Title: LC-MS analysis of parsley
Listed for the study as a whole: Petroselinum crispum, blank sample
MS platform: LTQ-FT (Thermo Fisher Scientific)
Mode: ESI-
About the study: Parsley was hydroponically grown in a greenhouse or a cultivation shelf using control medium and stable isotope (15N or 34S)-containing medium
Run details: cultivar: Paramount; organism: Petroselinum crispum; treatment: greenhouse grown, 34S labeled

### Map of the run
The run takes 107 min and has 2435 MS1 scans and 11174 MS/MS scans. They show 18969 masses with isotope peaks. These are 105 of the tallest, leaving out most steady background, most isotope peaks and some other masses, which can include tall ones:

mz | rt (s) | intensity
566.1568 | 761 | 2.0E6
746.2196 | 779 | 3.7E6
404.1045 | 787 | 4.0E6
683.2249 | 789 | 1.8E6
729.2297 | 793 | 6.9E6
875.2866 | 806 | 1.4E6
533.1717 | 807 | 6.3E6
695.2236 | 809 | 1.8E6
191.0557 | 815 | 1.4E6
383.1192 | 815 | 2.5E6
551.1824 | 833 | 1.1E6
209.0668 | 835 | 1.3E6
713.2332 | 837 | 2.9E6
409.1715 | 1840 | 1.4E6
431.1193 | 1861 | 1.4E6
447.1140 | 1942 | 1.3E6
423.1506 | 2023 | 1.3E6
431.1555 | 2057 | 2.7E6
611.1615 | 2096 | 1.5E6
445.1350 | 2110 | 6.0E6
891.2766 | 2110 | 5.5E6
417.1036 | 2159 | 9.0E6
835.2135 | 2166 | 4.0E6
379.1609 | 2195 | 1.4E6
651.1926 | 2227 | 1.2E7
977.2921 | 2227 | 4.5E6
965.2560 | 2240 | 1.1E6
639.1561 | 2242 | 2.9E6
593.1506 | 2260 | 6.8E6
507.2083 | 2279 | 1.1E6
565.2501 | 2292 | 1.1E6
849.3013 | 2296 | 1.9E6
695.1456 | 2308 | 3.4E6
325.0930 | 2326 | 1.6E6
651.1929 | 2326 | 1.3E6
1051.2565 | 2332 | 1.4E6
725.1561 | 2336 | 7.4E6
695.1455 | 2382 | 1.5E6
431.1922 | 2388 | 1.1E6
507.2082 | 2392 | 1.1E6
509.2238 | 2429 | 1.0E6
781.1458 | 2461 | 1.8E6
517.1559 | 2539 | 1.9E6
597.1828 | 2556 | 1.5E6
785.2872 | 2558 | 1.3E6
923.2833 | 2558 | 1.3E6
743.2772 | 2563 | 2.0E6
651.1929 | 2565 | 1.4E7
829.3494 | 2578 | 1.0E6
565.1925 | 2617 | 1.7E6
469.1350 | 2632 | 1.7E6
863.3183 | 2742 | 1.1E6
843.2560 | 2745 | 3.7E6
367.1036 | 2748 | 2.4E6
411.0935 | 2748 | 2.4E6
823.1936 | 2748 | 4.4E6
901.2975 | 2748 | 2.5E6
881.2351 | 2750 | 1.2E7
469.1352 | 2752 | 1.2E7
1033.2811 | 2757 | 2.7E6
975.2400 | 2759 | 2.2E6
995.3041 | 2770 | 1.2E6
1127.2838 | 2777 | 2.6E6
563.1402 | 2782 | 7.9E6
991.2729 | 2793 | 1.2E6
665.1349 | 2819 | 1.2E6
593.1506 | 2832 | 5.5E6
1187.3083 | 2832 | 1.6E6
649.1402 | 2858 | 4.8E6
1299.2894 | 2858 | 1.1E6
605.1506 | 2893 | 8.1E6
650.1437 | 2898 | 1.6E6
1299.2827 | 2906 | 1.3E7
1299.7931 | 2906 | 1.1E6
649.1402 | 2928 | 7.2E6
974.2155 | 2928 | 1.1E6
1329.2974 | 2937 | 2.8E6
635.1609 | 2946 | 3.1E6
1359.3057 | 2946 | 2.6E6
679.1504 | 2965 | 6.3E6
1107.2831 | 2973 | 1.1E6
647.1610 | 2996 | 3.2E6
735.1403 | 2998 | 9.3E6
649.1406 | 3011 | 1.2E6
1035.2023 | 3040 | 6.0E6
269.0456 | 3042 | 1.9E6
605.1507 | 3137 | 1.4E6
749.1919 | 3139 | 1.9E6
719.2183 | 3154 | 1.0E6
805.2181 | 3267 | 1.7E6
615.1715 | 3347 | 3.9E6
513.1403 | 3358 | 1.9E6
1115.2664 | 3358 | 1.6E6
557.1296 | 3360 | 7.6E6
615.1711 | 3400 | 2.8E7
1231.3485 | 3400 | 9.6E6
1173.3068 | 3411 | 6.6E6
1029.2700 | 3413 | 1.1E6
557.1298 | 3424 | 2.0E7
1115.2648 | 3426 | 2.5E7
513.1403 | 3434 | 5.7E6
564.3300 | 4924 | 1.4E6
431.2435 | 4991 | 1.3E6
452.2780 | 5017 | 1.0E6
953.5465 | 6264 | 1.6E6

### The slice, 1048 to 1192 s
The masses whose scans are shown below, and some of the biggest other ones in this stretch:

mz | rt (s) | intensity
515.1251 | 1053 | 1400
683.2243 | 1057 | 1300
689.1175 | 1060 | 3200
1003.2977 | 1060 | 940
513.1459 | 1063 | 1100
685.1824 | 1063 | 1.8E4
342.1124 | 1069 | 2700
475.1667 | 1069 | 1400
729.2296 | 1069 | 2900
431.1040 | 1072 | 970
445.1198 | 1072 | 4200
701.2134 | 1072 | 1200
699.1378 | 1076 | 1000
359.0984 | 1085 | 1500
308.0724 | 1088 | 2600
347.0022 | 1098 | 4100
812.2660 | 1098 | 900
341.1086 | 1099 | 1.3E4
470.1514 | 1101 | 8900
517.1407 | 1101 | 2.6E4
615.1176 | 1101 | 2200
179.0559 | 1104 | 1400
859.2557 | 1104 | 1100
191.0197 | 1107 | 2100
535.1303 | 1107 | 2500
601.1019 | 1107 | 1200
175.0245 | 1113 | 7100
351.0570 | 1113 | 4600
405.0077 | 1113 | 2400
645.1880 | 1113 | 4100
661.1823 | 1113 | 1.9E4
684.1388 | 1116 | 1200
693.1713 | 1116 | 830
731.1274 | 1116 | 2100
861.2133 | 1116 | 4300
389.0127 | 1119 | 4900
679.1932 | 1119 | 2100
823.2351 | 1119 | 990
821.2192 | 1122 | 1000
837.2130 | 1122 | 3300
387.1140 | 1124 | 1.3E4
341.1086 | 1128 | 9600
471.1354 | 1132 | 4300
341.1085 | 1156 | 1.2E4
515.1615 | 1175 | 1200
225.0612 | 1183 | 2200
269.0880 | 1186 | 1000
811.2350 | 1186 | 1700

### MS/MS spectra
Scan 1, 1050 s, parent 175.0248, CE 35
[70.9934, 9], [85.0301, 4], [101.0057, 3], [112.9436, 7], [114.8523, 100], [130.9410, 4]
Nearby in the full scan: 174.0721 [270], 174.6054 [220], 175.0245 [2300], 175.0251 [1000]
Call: Tentative composition C6H7O6-. This scan alone may not settle the call. Some main peaks are unassigned, so the spectrum may be mixed.

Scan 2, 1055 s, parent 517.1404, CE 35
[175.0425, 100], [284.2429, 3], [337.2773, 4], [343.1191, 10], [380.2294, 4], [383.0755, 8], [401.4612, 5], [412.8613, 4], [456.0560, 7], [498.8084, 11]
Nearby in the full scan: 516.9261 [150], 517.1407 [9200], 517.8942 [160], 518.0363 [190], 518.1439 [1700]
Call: Candidate ion formulas, none certain: C31H21N2O6- 0.22. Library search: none.

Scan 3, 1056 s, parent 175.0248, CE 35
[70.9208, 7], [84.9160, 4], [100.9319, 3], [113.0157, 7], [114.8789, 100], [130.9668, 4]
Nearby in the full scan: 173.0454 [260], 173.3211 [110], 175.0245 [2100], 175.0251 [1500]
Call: Tentative composition C6H7O6-. This scan alone may not settle the call. Some main peaks are unassigned, so the spectrum may be mixed.

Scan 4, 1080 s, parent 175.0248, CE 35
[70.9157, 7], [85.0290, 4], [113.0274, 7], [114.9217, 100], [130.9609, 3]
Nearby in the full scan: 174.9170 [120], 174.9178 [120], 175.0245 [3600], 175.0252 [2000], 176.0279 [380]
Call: Tentative composition C6H7O6-. This scan alone may not settle the call. Some main peaks are unassigned, so the spectrum may be mixed.

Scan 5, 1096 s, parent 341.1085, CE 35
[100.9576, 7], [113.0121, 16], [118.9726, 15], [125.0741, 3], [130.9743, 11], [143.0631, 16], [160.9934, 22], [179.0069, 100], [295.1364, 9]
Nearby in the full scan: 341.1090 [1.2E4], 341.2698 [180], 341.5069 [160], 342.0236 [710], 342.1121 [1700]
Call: Tentative composition C12H21O11-. Another ion of the same compound would help confirm this. Some main peaks are unassigned, so the spectrum may be mixed.

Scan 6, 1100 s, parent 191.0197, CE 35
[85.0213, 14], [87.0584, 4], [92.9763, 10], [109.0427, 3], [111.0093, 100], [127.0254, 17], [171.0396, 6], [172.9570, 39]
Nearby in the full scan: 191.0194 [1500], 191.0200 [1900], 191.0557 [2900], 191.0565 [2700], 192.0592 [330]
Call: The ion is C6H7O7-. Confidence 0.94.
Chance of each structure for C6H8O7 [M-H]-:
- Citric acid, O=C(O)CC(O)(CC(=O)O)C(=O)O, p=30%
- Glucaro-1,4-lactone, O=C1OC(C(O)C(=O)O)C(O)C1O, p=11%
- not listed, p=59%

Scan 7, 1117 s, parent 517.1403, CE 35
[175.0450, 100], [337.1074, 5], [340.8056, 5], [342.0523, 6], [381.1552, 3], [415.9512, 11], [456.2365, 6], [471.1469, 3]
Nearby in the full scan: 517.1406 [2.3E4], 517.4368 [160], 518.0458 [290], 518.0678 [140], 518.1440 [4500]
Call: Tentative composition C18H29O17-. This scan alone may not settle the call.

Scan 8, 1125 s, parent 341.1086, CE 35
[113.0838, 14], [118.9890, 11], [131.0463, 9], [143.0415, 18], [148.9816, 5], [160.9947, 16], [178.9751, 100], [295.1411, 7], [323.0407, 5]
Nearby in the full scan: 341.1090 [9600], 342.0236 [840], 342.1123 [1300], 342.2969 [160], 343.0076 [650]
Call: The ion is C12H21O11-. This scan alone may not settle the call. Some main peaks are unassigned, so the spectrum may be mixed.

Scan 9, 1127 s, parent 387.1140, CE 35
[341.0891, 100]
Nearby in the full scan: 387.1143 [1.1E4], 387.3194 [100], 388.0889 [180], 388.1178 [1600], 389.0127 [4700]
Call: Tentative composition C13H23O13-. This scan alone may not settle the call. Some main peaks are unassigned, so the spectrum may be mixed.

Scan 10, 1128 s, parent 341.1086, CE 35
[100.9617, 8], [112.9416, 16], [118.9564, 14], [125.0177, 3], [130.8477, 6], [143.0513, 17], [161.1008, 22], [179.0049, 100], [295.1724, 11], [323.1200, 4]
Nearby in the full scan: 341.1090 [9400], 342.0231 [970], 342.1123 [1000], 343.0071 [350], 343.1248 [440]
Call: The ion is C12H21O11-. This scan alone may not settle the call.

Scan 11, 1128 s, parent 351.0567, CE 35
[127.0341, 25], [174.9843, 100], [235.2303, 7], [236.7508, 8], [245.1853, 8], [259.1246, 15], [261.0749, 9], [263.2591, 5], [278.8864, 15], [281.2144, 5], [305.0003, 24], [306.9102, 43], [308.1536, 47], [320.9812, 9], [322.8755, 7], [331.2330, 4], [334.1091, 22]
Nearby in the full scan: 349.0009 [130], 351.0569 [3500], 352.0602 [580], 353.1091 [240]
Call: Tentative composition C12H15O12-. Another ion of the same compound would help confirm this. Some main peaks are unassigned, so the spectrum may be mixed.

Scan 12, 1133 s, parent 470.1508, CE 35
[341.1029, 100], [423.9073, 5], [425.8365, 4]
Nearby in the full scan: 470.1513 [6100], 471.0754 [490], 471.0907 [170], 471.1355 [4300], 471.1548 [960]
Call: Candidate ion formulas, none certain: C21H30NO7P2- 0.27. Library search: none.

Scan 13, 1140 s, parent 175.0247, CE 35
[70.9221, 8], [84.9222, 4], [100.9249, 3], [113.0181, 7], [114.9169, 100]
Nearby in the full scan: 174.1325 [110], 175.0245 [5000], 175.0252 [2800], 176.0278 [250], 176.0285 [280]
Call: Tentative composition C6H7O6-. Some main peaks are unassigned, so the spectrum may be mixed.

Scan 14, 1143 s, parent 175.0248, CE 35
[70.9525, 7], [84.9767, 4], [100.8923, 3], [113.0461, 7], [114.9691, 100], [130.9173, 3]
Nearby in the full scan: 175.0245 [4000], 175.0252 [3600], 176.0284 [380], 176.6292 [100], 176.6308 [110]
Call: Tentative composition C6H7O6-. Some main peaks are unassigned, so the spectrum may be mixed. The spectrum may be mixed.

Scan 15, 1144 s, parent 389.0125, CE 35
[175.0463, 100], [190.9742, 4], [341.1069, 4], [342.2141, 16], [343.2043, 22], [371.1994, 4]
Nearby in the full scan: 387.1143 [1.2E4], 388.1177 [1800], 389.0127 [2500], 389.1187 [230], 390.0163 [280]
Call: Candidate ion formulas, none certain: C13H13N2O8S2- 0.09. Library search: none.

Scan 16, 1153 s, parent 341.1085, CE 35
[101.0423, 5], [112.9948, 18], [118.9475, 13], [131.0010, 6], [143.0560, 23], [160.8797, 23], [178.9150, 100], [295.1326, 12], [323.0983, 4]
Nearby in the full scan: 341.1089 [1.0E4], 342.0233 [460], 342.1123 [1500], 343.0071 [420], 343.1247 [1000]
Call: Tentative composition C12H21O11-. Another ion of the same compound would help confirm this. Some main peaks are unassigned, so the spectrum may be mixed.

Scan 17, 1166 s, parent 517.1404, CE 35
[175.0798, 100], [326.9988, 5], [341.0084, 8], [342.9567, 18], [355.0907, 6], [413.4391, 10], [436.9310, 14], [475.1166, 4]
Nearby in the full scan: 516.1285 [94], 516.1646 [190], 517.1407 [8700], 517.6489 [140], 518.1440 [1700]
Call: Tentative composition C18H29O17-. This scan alone may not settle the call. Some main peaks are unassigned, so the spectrum may be mixed.

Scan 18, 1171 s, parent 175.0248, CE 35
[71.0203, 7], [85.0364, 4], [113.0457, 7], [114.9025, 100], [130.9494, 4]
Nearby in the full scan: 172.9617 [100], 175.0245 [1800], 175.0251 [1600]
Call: Tentative composition C6H7O6-. Some main peaks are unassigned, so the spectrum may be mixed.

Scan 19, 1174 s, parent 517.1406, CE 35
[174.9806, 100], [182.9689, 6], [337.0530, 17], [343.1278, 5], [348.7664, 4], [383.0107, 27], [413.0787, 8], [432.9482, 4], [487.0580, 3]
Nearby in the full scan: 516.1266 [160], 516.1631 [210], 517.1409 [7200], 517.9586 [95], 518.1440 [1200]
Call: Tentative composition C18H29O17-. This scan alone may not settle the call. Some main peaks are unassigned, so the spectrum may be mixed.

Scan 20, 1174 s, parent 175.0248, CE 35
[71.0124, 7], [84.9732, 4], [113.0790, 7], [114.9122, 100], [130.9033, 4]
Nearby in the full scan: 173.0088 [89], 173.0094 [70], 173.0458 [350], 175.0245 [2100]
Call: Reads as inorganic or metal-containing ion. Confidence 0.80.

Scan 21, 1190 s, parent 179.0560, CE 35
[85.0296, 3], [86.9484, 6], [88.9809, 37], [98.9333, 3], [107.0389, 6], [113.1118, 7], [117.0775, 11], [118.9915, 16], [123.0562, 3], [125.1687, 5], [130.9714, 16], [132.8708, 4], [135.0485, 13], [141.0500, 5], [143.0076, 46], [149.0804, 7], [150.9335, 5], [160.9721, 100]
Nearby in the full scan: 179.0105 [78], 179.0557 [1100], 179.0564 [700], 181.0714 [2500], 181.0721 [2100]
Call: Tentative composition C6H11O6-. Some main peaks are unassigned, so the spectrum may be mixed.

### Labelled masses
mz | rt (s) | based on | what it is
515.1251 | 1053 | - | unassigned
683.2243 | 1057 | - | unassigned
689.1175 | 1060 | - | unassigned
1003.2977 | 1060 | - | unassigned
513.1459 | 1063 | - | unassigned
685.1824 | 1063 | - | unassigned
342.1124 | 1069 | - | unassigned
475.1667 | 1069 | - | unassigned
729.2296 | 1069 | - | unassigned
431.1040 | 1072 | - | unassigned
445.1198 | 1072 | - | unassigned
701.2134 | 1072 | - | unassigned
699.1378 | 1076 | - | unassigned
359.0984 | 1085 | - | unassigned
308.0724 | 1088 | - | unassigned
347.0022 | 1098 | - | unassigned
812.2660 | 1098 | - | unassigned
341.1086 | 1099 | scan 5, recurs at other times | tentatively C12H21O11- (the spectrum may be mixed) (perhaps background, or a peak's tail)
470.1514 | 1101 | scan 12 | unassigned
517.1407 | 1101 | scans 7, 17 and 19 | tentatively C18H29O17-
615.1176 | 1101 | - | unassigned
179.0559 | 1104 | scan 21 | tentatively C6H11O6- (the spectrum may be mixed)
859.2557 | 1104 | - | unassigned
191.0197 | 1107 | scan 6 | C6H7O7-
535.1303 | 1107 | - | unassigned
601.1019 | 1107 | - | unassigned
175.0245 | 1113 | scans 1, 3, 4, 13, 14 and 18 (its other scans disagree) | tentatively C6H7O6- (the spectrum may be mixed)
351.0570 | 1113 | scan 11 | tentatively C12H15O12- (the spectrum may be mixed)
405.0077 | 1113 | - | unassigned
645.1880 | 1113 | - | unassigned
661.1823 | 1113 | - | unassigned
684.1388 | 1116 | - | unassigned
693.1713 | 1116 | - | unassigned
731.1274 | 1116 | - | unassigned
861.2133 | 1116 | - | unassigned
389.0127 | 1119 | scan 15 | unassigned
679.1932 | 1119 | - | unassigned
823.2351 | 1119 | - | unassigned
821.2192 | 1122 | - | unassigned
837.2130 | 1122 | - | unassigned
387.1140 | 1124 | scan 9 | tentatively C13H23O13- (the spectrum may be mixed)
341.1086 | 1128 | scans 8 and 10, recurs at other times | probably C12H21O11- (the spectrum may be mixed) (perhaps background, or a peak's tail)
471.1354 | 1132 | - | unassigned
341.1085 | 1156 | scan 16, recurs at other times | tentatively C12H21O11- (the spectrum may be mixed) (perhaps background, or a peak's tail)
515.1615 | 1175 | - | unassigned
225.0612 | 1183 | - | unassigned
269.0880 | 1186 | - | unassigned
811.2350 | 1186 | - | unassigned